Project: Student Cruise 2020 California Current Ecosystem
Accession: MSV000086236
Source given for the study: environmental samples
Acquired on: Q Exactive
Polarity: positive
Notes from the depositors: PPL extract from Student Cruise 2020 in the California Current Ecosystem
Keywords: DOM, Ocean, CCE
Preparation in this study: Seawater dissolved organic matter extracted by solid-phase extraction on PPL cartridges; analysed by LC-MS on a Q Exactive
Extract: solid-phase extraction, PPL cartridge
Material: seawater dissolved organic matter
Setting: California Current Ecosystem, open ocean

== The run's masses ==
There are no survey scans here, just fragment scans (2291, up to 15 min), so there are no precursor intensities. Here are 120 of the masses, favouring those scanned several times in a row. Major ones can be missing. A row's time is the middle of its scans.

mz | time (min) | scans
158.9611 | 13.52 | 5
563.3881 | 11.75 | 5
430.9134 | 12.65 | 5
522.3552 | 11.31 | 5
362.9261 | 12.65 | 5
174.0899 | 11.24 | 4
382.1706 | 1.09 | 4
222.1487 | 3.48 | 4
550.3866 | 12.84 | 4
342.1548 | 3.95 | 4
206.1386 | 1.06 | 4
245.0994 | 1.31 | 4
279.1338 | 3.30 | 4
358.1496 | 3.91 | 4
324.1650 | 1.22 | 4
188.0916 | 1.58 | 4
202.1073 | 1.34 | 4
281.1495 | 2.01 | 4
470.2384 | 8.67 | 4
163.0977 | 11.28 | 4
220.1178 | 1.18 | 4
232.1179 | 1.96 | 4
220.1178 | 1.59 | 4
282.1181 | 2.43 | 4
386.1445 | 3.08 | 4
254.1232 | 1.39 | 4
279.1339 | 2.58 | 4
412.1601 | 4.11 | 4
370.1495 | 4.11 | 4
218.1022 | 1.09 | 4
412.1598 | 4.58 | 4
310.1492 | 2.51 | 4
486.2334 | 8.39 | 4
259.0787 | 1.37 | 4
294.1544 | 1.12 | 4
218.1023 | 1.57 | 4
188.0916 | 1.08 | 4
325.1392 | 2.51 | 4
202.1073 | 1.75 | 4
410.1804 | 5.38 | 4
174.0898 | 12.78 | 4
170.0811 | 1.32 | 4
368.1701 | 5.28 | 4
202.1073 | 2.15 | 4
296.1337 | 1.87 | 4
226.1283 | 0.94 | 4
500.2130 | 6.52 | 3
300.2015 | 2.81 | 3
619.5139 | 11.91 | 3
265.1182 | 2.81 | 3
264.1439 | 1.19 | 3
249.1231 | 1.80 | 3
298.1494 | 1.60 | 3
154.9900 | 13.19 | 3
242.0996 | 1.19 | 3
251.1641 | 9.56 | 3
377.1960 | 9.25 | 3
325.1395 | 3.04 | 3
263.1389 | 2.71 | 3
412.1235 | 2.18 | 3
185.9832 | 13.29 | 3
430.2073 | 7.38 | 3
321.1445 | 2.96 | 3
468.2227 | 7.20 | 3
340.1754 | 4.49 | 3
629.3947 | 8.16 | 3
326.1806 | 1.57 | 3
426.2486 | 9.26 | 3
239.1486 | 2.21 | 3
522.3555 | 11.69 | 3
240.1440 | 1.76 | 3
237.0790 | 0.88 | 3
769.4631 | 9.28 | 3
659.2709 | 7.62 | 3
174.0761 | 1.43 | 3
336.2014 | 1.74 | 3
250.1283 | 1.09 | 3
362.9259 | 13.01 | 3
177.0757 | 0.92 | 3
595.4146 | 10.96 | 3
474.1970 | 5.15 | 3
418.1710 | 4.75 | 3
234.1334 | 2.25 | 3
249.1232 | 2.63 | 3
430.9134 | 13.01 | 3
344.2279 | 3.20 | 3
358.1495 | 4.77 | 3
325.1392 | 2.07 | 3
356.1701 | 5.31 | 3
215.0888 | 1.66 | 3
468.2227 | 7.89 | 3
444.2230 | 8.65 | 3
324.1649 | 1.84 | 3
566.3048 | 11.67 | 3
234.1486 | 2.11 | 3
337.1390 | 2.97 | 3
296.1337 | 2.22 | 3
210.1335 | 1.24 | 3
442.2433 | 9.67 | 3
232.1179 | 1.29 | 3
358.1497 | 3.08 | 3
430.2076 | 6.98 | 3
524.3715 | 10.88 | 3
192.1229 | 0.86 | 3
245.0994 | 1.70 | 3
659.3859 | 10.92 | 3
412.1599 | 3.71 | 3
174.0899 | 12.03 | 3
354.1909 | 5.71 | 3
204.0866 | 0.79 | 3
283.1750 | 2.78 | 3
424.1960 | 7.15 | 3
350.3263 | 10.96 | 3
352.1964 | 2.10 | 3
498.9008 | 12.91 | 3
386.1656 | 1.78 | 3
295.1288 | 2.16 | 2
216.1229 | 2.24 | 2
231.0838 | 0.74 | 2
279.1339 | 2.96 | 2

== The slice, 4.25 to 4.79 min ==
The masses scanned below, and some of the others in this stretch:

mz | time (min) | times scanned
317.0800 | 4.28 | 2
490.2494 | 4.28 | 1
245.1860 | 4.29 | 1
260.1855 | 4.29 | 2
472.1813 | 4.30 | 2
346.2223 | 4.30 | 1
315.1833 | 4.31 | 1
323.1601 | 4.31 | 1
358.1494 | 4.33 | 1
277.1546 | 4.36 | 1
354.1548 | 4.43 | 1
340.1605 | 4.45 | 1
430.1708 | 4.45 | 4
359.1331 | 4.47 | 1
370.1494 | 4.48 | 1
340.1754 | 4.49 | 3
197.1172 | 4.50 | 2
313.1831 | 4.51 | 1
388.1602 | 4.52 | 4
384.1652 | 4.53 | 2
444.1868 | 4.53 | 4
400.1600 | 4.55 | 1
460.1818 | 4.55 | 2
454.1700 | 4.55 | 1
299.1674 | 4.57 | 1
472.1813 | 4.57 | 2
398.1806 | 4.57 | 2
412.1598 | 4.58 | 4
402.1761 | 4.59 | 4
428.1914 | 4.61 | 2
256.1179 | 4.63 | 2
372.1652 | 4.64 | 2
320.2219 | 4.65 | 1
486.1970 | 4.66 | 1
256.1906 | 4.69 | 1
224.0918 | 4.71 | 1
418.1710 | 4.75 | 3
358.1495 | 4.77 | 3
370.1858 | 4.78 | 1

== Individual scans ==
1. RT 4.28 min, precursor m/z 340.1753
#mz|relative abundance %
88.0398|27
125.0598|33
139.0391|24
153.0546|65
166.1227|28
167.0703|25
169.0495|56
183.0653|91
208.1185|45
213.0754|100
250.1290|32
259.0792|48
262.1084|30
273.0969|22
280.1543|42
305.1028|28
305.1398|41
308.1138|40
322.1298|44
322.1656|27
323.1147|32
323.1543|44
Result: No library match. No confident formula. Precursor loses H2O to 322.1656, H2O + NH3 to 305.1398, C2H4O2 to 280.1543. Low-mass fragments fit 166.1227 C10H16NO+, 153.0546 C8H9O3+, 139.0391 C7H7O3+, 125.0598 C7H9O2+, 88.0398 C3H6NO2+.

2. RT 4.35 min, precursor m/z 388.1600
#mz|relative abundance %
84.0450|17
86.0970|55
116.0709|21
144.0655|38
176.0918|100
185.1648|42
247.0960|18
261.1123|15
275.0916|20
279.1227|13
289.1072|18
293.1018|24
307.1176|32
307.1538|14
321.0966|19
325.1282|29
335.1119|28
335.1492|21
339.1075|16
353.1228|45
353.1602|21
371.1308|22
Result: Composition C17H26NO9+; not identified further. (p = 1.00).
Peak formulas, by exact mass: 176.0918: C7H14NO4+; 261.1123: C15H17O4+; 275.0916: C15H15O5+; 279.1227: C15H19O5+; 289.1072: C16H17O5+; 293.1018: C15H17O6+; 307.1176: C16H19O6+; 325.1282: C16H21O7+ loss of CH5NO2; 339.1075: C16H19O8+

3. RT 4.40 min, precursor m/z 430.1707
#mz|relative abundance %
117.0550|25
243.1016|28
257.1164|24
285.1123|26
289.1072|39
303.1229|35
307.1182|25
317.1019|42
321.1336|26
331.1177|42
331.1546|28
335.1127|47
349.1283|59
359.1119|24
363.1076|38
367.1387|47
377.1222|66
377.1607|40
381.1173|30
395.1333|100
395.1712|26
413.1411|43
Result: C19H28NO10+; most likely C19H24O10 as [M+NH4]+. No structure assigned. (p = 0.97).
Peak formulas, by exact mass: 117.0550: C5H9O3+; 285.1123: C17H17O4+; 289.1072: C16H17O5+; 303.1229: C17H19O5+; 307.1182: C16H19O6+; 317.1019: C17H17O6+; 321.1336: C17H21O6+; 331.1177: C18H19O6+; 335.1127: C17H19O7+; 349.1283: C18H21O7+; 363.1076: C18H19O8+; 367.1387: C18H23O8+ loss of CH5NO2

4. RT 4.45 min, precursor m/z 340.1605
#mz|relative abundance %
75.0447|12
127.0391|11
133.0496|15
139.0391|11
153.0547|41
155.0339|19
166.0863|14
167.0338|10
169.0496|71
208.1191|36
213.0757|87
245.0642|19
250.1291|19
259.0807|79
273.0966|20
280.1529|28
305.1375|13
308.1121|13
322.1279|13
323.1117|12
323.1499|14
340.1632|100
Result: Best ion formula, uncertain: C13H26NO9+. This scan alone may not settle the call. (p = 0.83).
Peak formulas, by exact mass: 75.0447: C3H7O2+; 127.0391: C6H7O3+; 133.0496: C5H9O4+; 139.0391: C7H7O3+; 153.0547: C8H9O3+; 155.0339: C7H7O4+; 166.0863: C9H12NO2+; 167.0338: C8H7O4+; 169.0496: C8H9O4+; 208.1191: C8H18NO5+; 213.0757: C10H13O5+; 250.1291: C10H20NO6+ loss of C3H6O3; 340.1632: C13H26NO9+ precursor

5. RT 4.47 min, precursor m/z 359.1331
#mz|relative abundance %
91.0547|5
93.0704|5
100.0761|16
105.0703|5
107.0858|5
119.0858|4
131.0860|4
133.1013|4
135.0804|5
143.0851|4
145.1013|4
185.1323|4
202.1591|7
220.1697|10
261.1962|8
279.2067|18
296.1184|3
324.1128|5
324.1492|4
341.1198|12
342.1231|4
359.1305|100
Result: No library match. No confident formula. Low-mass fragments fit 145.1013 C11H13+, 135.0804 C9H11O+, 133.1013 C10H13+, 131.0860 C10H11+, 119.0858 C9H11+, 107.0858 C8H11+, 105.0703 C8H9+, 100.0761 C5H10NO+, 93.0704 C7H9+, 91.0547 C7H7+. Often a marker: 91.0547 (benzyl or tropylium); isomers are possible.

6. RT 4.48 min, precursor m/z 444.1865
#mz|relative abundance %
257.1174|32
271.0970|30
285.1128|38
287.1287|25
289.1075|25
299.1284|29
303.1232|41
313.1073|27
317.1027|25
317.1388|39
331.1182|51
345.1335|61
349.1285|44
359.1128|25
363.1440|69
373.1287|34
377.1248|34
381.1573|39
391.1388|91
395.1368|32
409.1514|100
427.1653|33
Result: C20H30NO10+; most likely C20H26O10 as [M+NH4]+. No structure assigned. (p = 0.97).
Peak formulas, by exact mass: 285.1128: C17H17O4+; 287.1287: C17H19O4+; 299.1284: C18H19O4+; 303.1232: C17H19O5+; 313.1073: C18H17O5+; 317.1027: C17H17O6+; 317.1388: C18H21O5+; 331.1182: C18H19O6+; 345.1335: C19H21O6+; 349.1285: C18H21O7+; 359.1128: C19H19O7+; 363.1440: C19H23O7+; 373.1287: C20H21O7+; 377.1248: C19H21O8+; 391.1388: C20H23O8+ loss of 2 H2O + NH3; 409.1514: C20H25O9+ loss of H2O + NH3

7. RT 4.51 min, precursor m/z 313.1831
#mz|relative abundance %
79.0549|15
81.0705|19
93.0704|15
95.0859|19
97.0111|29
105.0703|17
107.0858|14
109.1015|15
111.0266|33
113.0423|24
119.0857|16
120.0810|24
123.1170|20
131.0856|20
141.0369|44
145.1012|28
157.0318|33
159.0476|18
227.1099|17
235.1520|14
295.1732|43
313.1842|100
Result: Precursor ion composition C17H29O3S+; no structure assigned.
Peak formulas, by exact mass: 79.0549: C6H7+; 81.0705: C6H9+; 93.0704: C7H9+; 95.0859: C7H11+; 97.0111: C5H5S+; 105.0703: C8H9+; 107.0858: C8H11+; 109.1015: C8H13+; 111.0266: C6H7S+; 113.0423: C6H9S+; 119.0857: C9H11+; 123.1170: C9H15+; 131.0856: C10H11+; 141.0369: C7H9OS+; 145.1012: C11H13+; 157.0318: C7H9O2S+; 159.0476: C7H11O2S+; 227.1099: C12H19O2S+ loss of C5H10O; 235.1520: C15H23S+ loss of C2H6O3; 295.1732: C17H27O2S+ loss of H2O; 313.1842: C17H29O3S+ precursor

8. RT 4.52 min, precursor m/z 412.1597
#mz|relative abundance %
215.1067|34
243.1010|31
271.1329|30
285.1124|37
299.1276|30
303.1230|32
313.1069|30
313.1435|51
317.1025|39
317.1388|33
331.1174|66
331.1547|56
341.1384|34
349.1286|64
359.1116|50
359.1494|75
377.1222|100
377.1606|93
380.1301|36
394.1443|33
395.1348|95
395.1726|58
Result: C19H26NO9+; most likely C19H22O9 as [M+NH4]+. No structure assigned.

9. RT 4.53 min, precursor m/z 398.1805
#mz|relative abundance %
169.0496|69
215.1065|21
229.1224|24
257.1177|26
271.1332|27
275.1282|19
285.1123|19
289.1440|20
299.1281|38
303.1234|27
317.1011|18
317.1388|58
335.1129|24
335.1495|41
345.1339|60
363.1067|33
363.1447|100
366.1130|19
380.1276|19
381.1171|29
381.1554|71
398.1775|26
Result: Composition C19H28NO8+; not identified further. (p = 1.00).
Peak formulas, by exact mass: 169.0496: C8H9O4+; 215.1065: C14H15O2+; 229.1224: C15H17O2+; 257.1177: C16H17O3+; 271.1332: C17H19O3+; 275.1282: C16H19O4+; 285.1123: C17H17O4+; 289.1440: C17H21O4+; 299.1281: C18H19O4+; 303.1234: C17H19O5+; 317.1388: C18H21O5+; 335.1129: C17H19O7+; 335.1495: C18H23O6+ loss of CH5NO2; 345.1339: C19H21O6+ loss of 2 H2O + NH3; 363.1447: C19H23O7+ loss of H2O + NH3; 381.1554: C19H25O8+ loss of NH3; 398.1775: C19H28NO8+ precursor

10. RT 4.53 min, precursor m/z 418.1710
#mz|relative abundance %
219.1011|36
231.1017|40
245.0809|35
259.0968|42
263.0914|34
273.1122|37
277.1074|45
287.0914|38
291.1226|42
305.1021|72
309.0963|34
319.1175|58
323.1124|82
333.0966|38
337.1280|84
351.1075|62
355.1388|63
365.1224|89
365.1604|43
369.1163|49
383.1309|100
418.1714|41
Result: C18H28NO10+; most likely C18H24O10 as [M+NH4]+. No structure assigned. (p = 0.95).
Peak formulas, by exact mass: 259.0968: C15H15O4+; 273.1122: C16H17O4+; 277.1074: C15H17O5+; 287.0914: C16H15O5+; 291.1226: C16H19O5+; 305.1021: C16H17O6+; 319.1175: C17H19O6+; 323.1124: C16H19O7+; 351.1075: C17H19O8+; 355.1388: C17H23O8+ loss of CH5NO2; 418.1714: C18H28NO10+ precursor

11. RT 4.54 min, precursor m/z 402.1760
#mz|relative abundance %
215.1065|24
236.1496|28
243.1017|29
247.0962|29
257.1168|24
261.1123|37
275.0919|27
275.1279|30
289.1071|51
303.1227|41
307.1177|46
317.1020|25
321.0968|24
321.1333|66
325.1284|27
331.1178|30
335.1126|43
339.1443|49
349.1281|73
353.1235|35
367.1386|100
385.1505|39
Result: Composition C18H28NO9+; not identified further. (p = 1.00).
Peak formulas, by exact mass: 215.1065: C14H15O2+; 236.1496: C10H22NO5+; 243.1017: C15H15O3+; 261.1123: C15H17O4+; 275.0919: C15H15O5+; 275.1279: C16H19O4+; 289.1071: C16H17O5+; 303.1227: C17H19O5+; 307.1177: C16H19O6+; 317.1020: C17H17O6+; 321.0968: C16H17O7+; 321.1333: C17H21O6+; 325.1284: C16H21O7+ loss of C2H7NO2; 331.1178: C18H19O6+; 335.1126: C17H19O7+; 339.1443: C17H23O7+ loss of CH5NO2; 349.1281: C18H21O7+ loss of 2 H2O + NH3; 353.1235: C17H21O8+; 367.1386: C18H23O8+ loss of H2O + NH3; 385.1505: C18H25O9+ loss of NH3

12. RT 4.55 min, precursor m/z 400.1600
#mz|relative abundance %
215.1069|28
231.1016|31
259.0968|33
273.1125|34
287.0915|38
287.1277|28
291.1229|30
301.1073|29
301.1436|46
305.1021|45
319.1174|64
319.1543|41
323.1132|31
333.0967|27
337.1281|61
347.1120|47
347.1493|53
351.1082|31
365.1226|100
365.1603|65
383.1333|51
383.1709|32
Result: C18H26NO9+; most likely C18H22O9 as [M+NH4]+. No structure assigned. (p = 0.99).
Peak formulas, by exact mass: 215.1069: C14H15O2+; 231.1016: C14H15O3+; 259.0968: C15H15O4+; 273.1125: C16H17O4+; 287.0915: C16H15O5+; 287.1277: C17H19O4+; 291.1229: C16H19O5+; 301.1073: C17H17O5+; 305.1021: C16H17O6+; 323.1132: C16H19O7+ loss of C2H7NO2; 337.1281: C17H21O7+ loss of CH5NO2; 351.1082: C17H19O8+

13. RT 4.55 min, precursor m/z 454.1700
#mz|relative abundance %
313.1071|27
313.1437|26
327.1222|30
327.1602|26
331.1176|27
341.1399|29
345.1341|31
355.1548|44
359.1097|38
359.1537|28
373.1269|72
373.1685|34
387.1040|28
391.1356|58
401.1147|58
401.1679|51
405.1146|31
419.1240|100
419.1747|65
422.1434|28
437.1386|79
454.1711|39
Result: Composition C21H28NO10+; not identified further. This ion alone may not settle the call.

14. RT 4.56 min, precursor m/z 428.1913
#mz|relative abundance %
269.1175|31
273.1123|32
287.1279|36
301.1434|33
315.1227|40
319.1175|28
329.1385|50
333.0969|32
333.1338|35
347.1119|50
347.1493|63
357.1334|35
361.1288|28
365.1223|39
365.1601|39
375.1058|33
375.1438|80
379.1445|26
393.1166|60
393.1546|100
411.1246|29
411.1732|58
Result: C20H30NO9+; most likely C20H26O9 as [M+NH4]+. No structure assigned. (p = 0.99).
Peak formulas, by exact mass: 269.1175: C17H17O3+; 287.1279: C17H19O4+; 301.1434: C18H21O4+; 315.1227: C18H19O5+; 329.1385: C19H21O5+; 333.0969: C17H17O7+; 333.1338: C18H21O6+; 347.1493: C19H23O6+; 357.1334: C20H21O6+; 361.1288: C19H21O7+; 365.1601: C19H25O7+ loss of CH5NO2; 375.1438: C20H23O7+ loss of 2 H2O + NH3; 393.1546: C20H25O8+ loss of H2O + NH3

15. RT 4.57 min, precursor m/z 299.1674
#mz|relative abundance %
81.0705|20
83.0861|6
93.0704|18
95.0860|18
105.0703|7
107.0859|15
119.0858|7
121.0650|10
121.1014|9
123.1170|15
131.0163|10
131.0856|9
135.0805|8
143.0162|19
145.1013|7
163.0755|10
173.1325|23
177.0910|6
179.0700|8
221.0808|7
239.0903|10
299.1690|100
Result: Best ion formula, uncertain: C16H27O3S+. This scan alone may not settle the call. (p = 0.74).
Peak formulas, by exact mass: 81.0705: C6H9+; 83.0861: C6H11+; 93.0704: C7H9+; 95.0860: C7H11+; 105.0703: C8H9+; 107.0859: C8H11+; 119.0858: C9H11+; 121.0650: C8H9O+; 121.1014: C9H13+; 123.1170: C9H15+; 131.0163: C5H7O2S+; 131.0856: C10H11+; 135.0805: C9H11O+; 143.0162: C6H7O2S+; 145.1013: C11H13+; 163.0755: C10H11O2+; 173.1325: C13H17+; 177.0910: C11H13O2+; 179.0700: C10H11O3+; 299.1690: C16H27O3S+ precursor

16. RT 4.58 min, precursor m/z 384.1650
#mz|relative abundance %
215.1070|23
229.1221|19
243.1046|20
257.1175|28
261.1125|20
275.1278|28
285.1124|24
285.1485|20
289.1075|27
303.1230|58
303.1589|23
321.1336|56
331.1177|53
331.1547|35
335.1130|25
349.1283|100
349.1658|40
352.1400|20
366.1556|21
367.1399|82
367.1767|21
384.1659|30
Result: Composition C18H26NO8+; not identified further. (p = 1.00).
Peak formulas, by exact mass: 215.1070: C14H15O2+; 229.1221: C15H17O2+; 257.1175: C16H17O3+; 261.1125: C15H17O4+; 275.1278: C16H19O4+; 285.1124: C17H17O4+; 289.1075: C16H17O5+; 303.1230: C17H19O5+; 321.1336: C17H21O6+ loss of CH5NO2; 331.1177: C18H19O6+ loss of 2 H2O + NH3; 335.1130: C17H19O7+; 349.1283: C18H21O7+ loss of H2O + NH3; 352.1400: C17H22NO7+ loss of CH4O; 366.1556: C18H24NO7+ loss of H2O; 367.1399: C18H23O8+ loss of NH3; 384.1659: C18H26NO8+ precursor

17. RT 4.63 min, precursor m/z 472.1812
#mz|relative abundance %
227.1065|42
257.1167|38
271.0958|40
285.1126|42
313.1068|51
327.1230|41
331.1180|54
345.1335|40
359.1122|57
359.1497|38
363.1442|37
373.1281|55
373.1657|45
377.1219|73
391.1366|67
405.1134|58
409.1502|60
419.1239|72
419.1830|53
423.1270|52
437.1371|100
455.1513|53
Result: C21H30NO11+; most likely C21H26O11 as [M+NH4]+. No structure assigned.

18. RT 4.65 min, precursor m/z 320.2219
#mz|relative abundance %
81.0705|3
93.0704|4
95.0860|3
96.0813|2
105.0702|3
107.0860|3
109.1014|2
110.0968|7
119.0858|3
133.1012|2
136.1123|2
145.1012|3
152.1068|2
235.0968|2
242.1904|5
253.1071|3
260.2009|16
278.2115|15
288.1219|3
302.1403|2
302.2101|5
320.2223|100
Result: C19H30NO3+; most likely C19H29NO3 as [M+H]+. No structure assigned. (p = 0.85).
Peak formulas, by exact mass: 81.0705: C6H9+; 93.0704: C7H9+; 95.0860: C7H11+; 96.0813: C6H10N+; 105.0702: C8H9+; 107.0860: C8H11+; 109.1014: C8H13+; 110.0968: C7H12N+; 119.0858: C9H11+; 133.1012: C10H13+; 136.1123: C9H14N+; 145.1012: C11H13+; 152.1068: C9H14NO+; 242.1904: C17H24N+ loss of C2H6O3; 260.2009: C17H26NO+ loss of C2H4O2; 278.2115: C17H28NO2+ loss of C2H2O; 320.2223: C19H30NO3+ precursor

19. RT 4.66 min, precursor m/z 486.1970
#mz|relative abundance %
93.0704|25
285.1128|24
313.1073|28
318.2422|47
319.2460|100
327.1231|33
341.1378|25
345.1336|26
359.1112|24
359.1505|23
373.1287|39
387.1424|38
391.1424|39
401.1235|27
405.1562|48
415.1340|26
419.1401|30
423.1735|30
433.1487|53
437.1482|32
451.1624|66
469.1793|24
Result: Composition C22H32NO11+; not identified further.

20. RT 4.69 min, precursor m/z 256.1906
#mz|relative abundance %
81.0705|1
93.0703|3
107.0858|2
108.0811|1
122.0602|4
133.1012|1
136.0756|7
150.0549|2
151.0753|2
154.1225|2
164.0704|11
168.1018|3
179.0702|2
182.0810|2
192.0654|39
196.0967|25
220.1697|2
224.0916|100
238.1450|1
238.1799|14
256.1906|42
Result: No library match. No confident formula. Precursor loses H2O to 238.1799.

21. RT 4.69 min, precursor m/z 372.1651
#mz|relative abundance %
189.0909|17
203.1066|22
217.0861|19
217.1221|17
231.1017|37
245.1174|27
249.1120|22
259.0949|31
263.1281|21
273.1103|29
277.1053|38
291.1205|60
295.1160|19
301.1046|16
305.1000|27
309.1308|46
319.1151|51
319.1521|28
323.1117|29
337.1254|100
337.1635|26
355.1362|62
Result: Composition C17H26NO8+; not identified further. This scan alone may not settle the call.

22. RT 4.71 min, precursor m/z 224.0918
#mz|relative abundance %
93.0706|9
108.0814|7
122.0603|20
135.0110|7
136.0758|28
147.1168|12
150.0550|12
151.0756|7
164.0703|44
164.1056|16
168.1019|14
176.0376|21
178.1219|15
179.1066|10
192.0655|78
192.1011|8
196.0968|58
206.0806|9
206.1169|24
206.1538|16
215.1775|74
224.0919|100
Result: Composition C11H14NO4+; not identified further. (p = 1.00).
Peak formulas, by exact mass: 93.0706: C7H9+; 108.0814: C7H10N+; 122.0603: C7H8NO+; 136.0758: C8H10NO+ loss of C3H4O3; 150.0550: C8H8NO2+ loss of C3H6O2; 151.0756: C9H11O2+ loss of C2H3NO2; 164.0703: C9H10NO2+ loss of C2H4O2; 168.1019: C9H14NO2+ loss of C2O2; 192.0655: C10H10NO3+ loss of CH4O; 196.0968: C10H14NO3+ loss of CO; 224.0919: C11H14NO4+ precursor

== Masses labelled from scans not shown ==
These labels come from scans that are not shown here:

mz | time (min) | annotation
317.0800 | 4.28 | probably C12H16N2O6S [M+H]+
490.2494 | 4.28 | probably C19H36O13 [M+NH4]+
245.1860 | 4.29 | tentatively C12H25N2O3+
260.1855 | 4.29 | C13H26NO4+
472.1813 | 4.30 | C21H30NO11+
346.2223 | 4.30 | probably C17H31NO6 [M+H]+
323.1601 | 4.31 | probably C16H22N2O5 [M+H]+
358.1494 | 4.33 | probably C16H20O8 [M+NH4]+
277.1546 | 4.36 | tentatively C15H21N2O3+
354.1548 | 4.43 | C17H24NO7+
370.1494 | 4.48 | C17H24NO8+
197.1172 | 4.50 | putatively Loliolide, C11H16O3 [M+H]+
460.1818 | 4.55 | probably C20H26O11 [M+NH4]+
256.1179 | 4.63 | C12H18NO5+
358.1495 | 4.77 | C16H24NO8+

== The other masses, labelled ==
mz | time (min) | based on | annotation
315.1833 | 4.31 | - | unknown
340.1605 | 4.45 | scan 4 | tentatively C13H26NO9+
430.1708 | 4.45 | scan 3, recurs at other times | probably C19H24O10 [M+NH4]+ (perhaps background, or a peak's tail)
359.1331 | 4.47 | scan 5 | unknown
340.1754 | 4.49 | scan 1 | unknown
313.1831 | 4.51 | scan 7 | C17H29O3S+
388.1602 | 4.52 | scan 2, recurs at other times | C17H26NO9+ (perhaps background, or a peak's tail)
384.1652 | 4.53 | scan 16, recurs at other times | C18H26NO8+ (perhaps background, or a peak's tail)
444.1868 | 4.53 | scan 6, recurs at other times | probably C20H26O10 [M+NH4]+ (perhaps background, or a peak's tail)
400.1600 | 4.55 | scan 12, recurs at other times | probably C18H22O9 [M+NH4]+ (perhaps background, or a peak's tail)
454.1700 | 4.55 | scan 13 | probably C21H28NO10+
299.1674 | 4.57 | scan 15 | tentatively C16H27O3S+
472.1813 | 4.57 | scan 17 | probably C21H26O11 [M+NH4]+
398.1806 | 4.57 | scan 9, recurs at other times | C19H28NO8+ (perhaps background, or a peak's tail)
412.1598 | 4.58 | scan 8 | probably C19H22O9 [M+NH4]+
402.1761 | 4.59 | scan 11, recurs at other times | C18H28NO9+ (perhaps background, or a peak's tail)
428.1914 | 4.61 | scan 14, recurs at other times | probably C20H26O9 [M+NH4]+ (perhaps background, or a peak's tail)
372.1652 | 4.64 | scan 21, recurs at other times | probably C17H26NO8+ (perhaps background, or a peak's tail)
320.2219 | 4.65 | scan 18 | probably C19H29NO3 [M+H]+
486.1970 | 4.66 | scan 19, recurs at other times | probably C22H32NO11+ (perhaps background, or a peak's tail)
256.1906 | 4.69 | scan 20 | unknown
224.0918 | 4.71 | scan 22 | C11H14NO4+
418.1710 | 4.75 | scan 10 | probably C18H24O10 [M+NH4]+
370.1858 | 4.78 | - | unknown